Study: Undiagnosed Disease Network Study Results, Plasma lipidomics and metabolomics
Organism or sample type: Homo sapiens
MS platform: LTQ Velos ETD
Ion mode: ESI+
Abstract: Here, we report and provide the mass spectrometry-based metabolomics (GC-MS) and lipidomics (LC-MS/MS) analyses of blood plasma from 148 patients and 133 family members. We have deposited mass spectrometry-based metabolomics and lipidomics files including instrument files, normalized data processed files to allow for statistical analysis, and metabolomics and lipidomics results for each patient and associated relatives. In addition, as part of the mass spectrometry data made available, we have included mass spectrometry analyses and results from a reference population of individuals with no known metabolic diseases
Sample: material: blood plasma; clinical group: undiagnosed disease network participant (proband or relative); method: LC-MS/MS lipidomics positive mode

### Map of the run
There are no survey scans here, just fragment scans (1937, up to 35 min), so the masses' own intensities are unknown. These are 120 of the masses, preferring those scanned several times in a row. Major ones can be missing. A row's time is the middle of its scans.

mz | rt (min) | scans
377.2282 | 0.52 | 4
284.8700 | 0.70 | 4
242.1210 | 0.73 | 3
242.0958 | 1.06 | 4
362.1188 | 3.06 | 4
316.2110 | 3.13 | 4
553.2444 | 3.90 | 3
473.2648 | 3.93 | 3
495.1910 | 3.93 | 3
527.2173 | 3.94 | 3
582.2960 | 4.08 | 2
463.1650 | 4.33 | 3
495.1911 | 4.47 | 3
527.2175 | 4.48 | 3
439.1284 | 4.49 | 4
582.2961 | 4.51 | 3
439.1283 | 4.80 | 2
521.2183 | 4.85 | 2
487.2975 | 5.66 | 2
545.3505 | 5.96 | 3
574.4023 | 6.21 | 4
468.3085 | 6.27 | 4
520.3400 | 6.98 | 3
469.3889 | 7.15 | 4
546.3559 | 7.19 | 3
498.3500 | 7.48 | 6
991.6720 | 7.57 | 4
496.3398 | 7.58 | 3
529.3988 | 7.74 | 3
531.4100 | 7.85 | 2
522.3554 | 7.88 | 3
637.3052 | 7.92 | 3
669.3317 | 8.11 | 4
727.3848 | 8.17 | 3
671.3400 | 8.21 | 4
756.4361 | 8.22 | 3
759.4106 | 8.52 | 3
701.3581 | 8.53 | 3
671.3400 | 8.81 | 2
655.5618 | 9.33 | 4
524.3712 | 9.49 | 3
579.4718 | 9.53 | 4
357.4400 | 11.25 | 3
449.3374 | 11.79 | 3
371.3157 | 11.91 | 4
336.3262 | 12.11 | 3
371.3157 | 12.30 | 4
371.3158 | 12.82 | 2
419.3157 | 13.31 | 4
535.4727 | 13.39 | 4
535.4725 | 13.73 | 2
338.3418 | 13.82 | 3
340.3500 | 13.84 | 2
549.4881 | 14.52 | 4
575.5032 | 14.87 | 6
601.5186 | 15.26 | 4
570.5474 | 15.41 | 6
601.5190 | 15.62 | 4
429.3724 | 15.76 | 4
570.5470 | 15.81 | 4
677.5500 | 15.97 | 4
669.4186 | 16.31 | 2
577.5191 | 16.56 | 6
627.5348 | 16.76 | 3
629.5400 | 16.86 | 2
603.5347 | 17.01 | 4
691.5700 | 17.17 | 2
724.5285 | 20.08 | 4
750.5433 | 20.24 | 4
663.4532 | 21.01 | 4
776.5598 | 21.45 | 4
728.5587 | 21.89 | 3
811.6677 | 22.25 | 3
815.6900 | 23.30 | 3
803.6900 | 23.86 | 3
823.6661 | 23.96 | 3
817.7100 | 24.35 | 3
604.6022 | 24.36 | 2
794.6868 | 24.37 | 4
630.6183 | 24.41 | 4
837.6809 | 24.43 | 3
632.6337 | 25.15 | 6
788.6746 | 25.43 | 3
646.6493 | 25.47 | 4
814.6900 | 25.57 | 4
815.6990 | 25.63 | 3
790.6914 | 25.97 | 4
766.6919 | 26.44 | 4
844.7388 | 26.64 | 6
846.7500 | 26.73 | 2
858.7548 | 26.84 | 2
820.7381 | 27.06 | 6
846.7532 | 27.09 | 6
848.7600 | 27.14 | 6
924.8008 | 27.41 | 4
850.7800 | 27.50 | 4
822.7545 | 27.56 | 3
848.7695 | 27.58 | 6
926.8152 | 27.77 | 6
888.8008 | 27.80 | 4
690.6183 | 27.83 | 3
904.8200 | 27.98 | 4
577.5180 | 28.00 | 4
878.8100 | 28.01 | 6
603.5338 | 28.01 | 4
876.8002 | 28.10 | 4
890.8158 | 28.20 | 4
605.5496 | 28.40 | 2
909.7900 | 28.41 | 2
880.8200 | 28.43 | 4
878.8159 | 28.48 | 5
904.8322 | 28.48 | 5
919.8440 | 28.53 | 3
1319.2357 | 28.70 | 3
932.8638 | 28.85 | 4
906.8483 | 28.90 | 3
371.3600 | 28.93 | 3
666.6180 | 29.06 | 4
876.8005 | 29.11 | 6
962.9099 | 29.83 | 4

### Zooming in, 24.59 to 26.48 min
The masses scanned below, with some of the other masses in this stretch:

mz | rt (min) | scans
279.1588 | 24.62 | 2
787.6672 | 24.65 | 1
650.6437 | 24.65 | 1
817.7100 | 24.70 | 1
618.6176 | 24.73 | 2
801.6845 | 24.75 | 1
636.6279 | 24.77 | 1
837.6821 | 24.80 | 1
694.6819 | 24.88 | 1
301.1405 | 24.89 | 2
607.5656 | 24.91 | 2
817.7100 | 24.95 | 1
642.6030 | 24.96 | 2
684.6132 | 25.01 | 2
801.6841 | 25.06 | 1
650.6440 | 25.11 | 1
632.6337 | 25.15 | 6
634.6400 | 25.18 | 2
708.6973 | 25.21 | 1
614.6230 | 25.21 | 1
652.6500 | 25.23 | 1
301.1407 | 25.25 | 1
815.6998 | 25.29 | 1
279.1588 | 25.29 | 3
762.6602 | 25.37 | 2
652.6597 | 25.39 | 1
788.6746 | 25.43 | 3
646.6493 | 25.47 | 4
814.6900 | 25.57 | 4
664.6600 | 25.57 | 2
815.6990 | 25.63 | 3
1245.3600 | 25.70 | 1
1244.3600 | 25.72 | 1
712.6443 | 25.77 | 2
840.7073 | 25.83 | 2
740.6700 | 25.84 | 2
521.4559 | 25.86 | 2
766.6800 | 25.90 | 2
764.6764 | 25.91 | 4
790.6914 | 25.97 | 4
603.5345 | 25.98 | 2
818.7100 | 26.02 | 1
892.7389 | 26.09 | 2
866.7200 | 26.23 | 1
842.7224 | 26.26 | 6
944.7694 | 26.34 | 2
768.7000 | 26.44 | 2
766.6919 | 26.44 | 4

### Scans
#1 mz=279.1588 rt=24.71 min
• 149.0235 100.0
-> Likely formula C16H22O4 ([M+H]+, ion C16H23O4+). Likely class: Benzene and substituted derivatives.
Candidates for C16H22O4 [M+H]+, with the chance of each:
Dibutyl phthalate, CCCCOC(=O)c1ccccc1C(=O)OCCCC: 0.27
Diisobutyl phthalate, CC(C)COC(=O)c1ccccc1C(=O)OCC(C)C: 0.05
Octyl hydrogen phthalate, CCCCCCCCOC(=O)c1ccccc1C(=O)O: 0.05
none of these: 0.63

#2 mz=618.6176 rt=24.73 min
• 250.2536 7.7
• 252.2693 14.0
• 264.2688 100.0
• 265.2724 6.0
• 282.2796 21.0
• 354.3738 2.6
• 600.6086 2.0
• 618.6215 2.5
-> Cer 18:1;O2/23:0, C41H81NO3, [M+H-H2O]+; ceramide by its class-specific fragments.

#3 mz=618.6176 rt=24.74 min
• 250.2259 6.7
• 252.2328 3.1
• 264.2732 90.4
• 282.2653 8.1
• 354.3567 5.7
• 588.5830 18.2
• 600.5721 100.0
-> Reads as inorganic or metal-containing ion.

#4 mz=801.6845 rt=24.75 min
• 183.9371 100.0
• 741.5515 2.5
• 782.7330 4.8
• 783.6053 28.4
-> Best ion formula, uncertain: C46H94N2O6P+. A better scan would help confirm this. Much of the strong signal is not assigned to this ion.

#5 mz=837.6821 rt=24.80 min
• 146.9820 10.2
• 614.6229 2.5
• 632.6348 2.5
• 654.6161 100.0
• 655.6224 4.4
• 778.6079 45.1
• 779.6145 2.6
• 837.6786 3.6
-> Likely the lipid SM 42:1;O2 (C47H95N2O6P, [M+Na]+).

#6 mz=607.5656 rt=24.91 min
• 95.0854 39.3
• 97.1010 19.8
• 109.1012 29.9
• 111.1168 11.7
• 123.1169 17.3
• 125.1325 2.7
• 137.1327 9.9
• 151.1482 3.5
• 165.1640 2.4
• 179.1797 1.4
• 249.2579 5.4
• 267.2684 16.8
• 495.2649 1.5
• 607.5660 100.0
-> Assigned product ions: 267.2684 C18H35O+, 123.1169 C9H15+, 111.1168 C8H15+, 109.1012 C8H13+, 97.1010 C7H13+, 95.0854 C7H11+. Composition C39H75O4+; not identified further. Likely class: Glycerolipids.

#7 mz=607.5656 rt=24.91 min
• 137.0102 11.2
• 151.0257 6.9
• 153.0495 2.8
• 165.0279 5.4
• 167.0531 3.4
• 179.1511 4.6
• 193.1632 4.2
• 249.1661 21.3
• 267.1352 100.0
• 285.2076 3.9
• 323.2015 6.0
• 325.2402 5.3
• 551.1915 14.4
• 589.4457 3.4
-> Composition C39H75O4+; not identified further. A better scan would help confirm this.

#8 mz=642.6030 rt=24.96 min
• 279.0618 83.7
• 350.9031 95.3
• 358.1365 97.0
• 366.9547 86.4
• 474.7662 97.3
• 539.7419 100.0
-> Best ion formula, uncertain: C39H80NO5+.

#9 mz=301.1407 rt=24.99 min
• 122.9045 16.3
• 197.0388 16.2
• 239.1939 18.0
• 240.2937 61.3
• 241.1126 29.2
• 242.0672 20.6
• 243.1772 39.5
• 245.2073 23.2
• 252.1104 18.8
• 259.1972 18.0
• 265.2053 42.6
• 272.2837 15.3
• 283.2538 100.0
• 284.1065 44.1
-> Best ion formula, uncertain: C16H22NaO4+. A better scan would help confirm this. Much of the strong signal is not assigned to this ion.

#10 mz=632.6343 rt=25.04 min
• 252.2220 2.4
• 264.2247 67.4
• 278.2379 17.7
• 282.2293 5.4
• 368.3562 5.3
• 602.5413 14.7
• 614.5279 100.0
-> Composition C42H82NO2+; not identified further. A better scan would help confirm this. Much of the strong signal is not assigned to this ion.

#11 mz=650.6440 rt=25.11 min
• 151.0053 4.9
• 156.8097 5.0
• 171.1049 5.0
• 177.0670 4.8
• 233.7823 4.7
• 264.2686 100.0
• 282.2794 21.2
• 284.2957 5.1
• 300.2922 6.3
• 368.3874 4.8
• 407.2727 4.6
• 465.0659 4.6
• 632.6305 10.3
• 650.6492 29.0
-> ceramide; Cer 18:1;O2/24:0; C42H83NO3; [M+H]+.

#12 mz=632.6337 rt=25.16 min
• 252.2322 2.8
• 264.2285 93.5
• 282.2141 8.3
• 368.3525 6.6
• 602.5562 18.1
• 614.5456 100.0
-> Appears at about the same time as scan 11, and the two masses fit one molecule, C42H83NO3, as [M+H]+ there and [M+H-H2O]+ here. The ion is then C42H82NO2+.

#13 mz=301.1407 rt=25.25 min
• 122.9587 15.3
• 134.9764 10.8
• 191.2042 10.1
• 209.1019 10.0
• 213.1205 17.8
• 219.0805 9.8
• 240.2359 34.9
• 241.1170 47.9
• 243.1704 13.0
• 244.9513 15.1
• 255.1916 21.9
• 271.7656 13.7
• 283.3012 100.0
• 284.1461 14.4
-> Best ion formula, uncertain: C16H22NaO4+. Much of the strong signal is not assigned to this ion.

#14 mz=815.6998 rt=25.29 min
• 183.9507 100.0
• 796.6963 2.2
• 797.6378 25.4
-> Best ion formula, uncertain: C47H96N2O6P+. A better scan would help confirm this. Much of the strong signal is not assigned to this ion.

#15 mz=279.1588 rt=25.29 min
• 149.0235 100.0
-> Likely formula C16H22O4 ([M+H]+, ion C16H23O4+). Likely class: Benzene and substituted derivatives.
Candidates for C16H22O4 [M+H]+, with the chance of each:
Dibutyl phthalate, CCCCOC(=O)c1ccccc1C(=O)OCCCC: 0.27
Diisobutyl phthalate, CC(C)COC(=O)c1ccccc1C(=O)OCC(C)C: 0.05
Octyl hydrogen phthalate, CCCCCCCCOC(=O)c1ccccc1C(=O)O: 0.05
none of these: 0.63

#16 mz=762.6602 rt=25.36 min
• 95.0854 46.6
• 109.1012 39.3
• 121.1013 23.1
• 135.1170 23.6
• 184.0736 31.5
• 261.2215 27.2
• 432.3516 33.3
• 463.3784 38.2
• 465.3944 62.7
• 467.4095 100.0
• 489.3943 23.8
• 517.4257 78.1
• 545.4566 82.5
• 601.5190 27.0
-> [M+NH4]+ of TG 44:3, C47H84O6 (rule-based lipid annotation).

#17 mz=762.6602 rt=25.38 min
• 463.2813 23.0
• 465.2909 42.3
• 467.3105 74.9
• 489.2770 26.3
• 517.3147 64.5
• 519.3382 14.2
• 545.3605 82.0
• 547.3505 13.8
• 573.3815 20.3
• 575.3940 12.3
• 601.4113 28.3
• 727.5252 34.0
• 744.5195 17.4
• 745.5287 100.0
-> Composition C47H88NO6+; not identified further. A better scan would help confirm this. Much of the strong signal is not assigned to this ion.

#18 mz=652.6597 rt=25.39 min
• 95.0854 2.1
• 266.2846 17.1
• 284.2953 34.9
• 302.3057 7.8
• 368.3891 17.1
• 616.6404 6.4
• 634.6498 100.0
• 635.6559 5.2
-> [M+H]+ of Cer 42:0;O2, C42H85NO3; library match, given at the level the spectrum supports.

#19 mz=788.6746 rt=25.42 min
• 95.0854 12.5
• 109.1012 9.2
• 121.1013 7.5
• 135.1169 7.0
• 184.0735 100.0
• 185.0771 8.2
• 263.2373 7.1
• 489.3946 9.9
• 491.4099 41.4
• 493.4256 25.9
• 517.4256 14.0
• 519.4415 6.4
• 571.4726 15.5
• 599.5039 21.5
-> Assigned product ions: 599.5039 C39H67O4+, 571.4726 C37H63O4+, 517.4256 C33H57O4+, 493.4256 C31H57O4+, 491.4099 C31H55O4+, 95.0854 C7H11+. Lipid: TG 46:4 (C49H86O6, [M+NH4]+). Sum composition; the individual chains are not resolved.

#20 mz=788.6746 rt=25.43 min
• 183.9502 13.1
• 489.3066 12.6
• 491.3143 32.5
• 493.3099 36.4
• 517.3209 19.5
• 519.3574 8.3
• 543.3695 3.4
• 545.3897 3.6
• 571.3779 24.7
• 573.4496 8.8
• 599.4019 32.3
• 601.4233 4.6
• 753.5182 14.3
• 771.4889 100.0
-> Composition C49H90NO6+; not identified further. A better scan would help confirm this. Much of the strong signal is not assigned to this ion.

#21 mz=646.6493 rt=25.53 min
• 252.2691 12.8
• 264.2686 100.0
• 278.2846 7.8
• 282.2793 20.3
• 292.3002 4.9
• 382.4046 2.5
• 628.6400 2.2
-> Fragment formulas: 282.2793 C18H36NO+, 264.2686 C18H34N+, 252.2691 C17H34N+. Cer 18:1;O2/25:0, C43H85NO3, [M+H-H2O]+; ceramide by its class-specific fragments.

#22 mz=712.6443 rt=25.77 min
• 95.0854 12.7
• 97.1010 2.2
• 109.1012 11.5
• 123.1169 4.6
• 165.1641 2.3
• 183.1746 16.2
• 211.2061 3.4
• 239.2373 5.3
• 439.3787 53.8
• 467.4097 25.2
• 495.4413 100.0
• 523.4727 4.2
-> Assigned ions: 495.4413 C31H59O4+, 467.4097 C29H55O4+, 439.3787 C27H51O4+, 183.1746 C12H23O+. [M+NH4]+ of TG 40:0, C43H82O6 (rule-based lipid annotation). Sum composition; the individual chains are not resolved.

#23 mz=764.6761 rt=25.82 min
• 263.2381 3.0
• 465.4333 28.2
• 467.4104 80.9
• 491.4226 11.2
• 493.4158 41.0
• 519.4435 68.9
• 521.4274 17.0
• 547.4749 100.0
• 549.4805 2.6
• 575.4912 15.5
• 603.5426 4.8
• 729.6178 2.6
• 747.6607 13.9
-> triacylglycerol; TG 44:2; C47H86O6; [M+NH4]+.

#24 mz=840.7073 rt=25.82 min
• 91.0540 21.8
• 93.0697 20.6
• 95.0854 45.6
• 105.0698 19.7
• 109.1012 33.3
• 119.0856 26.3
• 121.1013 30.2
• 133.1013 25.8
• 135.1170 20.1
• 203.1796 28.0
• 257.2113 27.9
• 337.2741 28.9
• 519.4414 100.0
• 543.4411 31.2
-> Fragments: 519.4414 C33H59O4+, 95.0854 C7H11+. Lipid: TG 50:6 (C53H90O6, [M+NH4]+).

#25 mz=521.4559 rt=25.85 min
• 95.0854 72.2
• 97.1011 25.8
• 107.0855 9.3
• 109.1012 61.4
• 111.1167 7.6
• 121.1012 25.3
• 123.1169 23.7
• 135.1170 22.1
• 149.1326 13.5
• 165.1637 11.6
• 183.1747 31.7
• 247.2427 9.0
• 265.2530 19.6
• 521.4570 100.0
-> Composition C33H61O4+; not identified further. Likely class: Glycerolipids.

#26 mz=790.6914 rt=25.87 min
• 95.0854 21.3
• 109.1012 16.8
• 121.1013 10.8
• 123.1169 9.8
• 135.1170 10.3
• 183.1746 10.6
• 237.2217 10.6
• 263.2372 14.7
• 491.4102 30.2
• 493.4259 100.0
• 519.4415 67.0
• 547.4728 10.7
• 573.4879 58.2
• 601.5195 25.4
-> [M+NH4]+ of TG 46:3, C49H88O6 (rule-based lipid annotation).

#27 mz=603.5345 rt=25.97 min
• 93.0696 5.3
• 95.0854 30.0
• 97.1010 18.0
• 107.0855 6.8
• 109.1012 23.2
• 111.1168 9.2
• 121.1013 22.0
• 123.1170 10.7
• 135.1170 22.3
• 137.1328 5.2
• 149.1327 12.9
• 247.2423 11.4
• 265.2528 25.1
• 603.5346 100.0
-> Likely formula C39H72O5 ([M+H-H2O]+, ion C39H71O4+).

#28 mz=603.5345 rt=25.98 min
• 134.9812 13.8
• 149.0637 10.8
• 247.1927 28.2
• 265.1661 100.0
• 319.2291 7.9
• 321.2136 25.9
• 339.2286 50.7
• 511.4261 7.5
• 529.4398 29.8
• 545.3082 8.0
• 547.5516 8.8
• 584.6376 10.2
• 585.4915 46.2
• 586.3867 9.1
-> Best ion formula, uncertain: C39H71O4+. Much of the strong signal is not assigned to this ion.

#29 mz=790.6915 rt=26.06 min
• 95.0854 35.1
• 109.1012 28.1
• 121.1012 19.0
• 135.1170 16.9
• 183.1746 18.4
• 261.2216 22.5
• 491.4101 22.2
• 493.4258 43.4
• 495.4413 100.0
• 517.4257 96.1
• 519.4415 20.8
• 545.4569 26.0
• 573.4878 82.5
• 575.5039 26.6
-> Assigned ions: 517.4257 C33H57O4+, 495.4413 C31H59O4+. triacylglycerol; TG 46:3; C49H88O6; [M+NH4]+.

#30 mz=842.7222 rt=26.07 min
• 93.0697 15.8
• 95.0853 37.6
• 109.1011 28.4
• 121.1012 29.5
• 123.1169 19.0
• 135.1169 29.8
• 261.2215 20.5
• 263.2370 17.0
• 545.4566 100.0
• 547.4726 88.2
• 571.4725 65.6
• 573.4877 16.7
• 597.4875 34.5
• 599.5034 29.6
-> Assigned product ions: 571.4725 C37H63O4+, 547.4726 C35H63O4+, 545.4566 C35H61O4+. Lipid: TG 50:5 (C53H92O6, [M+NH4]+).

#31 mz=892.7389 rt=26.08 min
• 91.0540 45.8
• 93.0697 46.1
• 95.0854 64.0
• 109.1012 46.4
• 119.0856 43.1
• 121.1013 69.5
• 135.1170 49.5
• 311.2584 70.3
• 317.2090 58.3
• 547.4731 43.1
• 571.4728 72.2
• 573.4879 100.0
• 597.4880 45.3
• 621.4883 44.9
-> [M+NH4]+ of TG 54:8, C57H94O6 (rule-based lipid annotation).

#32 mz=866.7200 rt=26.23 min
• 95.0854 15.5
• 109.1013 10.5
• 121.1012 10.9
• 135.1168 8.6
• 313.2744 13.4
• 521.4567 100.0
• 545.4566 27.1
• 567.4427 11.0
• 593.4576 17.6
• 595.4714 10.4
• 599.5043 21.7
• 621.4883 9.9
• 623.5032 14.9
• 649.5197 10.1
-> [M+NH4]+ of TG 52:7, C55H92O6 (rule-based lipid annotation).

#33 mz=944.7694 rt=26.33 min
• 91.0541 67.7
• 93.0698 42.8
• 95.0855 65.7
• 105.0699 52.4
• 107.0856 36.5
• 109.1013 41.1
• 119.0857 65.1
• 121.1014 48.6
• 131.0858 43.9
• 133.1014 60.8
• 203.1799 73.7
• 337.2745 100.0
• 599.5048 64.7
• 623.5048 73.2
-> Assigned ions: 623.5048 C41H67O4+, 337.2745 C21H37O3+, 203.1799 C15H23+. Level 3: TG 58:10 | C61H98O6 | [M+NH4]+.

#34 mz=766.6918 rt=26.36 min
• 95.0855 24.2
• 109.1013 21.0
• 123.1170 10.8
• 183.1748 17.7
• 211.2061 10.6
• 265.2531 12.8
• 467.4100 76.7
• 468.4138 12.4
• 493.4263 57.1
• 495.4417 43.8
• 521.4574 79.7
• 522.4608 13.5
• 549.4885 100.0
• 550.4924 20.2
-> [M+NH4]+ of TG 44:1, C47H88O6 (rule-based lipid annotation).

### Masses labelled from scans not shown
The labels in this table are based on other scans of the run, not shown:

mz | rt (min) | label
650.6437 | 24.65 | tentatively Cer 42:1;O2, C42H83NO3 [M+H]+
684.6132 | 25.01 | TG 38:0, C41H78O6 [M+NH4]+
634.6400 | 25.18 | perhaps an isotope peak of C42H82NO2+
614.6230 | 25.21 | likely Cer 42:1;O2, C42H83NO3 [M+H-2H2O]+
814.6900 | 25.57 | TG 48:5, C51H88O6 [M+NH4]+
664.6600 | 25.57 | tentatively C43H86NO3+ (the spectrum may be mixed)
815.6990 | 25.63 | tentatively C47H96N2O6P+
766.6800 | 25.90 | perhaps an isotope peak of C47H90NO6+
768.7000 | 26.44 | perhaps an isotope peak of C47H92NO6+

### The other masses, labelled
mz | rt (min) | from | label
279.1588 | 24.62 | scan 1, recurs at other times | probably C16H22O4 [M+H]+ (perhaps background, or a peak's tail)
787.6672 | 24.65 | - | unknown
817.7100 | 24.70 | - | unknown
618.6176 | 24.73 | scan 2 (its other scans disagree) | Cer 18:1;O2/23:0, C41H81NO3 [M+H-H2O]+
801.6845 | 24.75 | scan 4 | tentatively C46H94N2O6P+ (the spectrum may be mixed)
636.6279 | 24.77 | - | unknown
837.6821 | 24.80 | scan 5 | likely SM 42:1;O2, C47H95N2O6P [M+Na]+
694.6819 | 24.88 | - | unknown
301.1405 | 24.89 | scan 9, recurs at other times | tentatively C16H22NaO4+ (the spectrum may be mixed) (perhaps background, or a peak's tail)
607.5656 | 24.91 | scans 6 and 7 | C39H75O4+
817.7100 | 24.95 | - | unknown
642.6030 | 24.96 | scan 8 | tentatively C39H80NO5+
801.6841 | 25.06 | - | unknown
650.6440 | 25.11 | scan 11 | Cer 18:1;O2/24:0, C42H83NO3 [M+H]+
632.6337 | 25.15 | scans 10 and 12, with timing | probably [M+H-H2O]+ of the molecule that gives 650.6440 (Cer 18:1;O2/24:0)
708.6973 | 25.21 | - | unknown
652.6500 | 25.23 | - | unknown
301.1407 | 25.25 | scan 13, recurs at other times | tentatively C16H22NaO4+ (the spectrum may be mixed) (perhaps background, or a peak's tail)
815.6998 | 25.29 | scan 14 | tentatively C47H96N2O6P+ (the spectrum may be mixed)
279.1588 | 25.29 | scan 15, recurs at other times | probably C16H22O4 [M+H]+ (perhaps background, or a peak's tail)
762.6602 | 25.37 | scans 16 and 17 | TG 44:3, C47H84O6 [M+NH4]+
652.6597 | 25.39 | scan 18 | putatively Cer 42:0;O2, C42H85NO3 [M+H]+
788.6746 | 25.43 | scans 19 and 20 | TG 46:4, C49H86O6 [M+NH4]+
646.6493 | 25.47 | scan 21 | Cer 18:1;O2/25:0, C43H85NO3 [M+H-H2O]+
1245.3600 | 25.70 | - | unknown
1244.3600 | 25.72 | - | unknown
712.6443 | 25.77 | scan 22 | TG 40:0, C43H82O6 [M+NH4]+
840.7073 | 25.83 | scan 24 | TG 50:6, C53H90O6 [M+NH4]+
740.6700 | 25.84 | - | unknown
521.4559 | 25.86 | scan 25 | C33H61O4+
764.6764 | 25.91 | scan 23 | TG 44:2, C47H86O6 [M+NH4]+
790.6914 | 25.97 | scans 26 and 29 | TG 46:3, C49H88O6 [M+NH4]+
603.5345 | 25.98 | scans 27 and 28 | probably C39H72O5 [M+H-H2O]+
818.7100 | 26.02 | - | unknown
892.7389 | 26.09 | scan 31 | TG 54:8, C57H94O6 [M+NH4]+
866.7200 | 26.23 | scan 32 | TG 52:7, C55H92O6 [M+NH4]+
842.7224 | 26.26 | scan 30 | TG 50:5, C53H92O6 [M+NH4]+
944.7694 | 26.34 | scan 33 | TG 58:10, C61H98O6 [M+NH4]+
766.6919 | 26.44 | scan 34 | TG 44:1, C47H88O6 [M+NH4]+

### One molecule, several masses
- At 25.11 min, 2 masses probably come from one molecule, Cer 18:1;O2/24:0 (C42H83NO3): 650.6440 [M+H]+ and 632.6337 [M+H-H2O]+.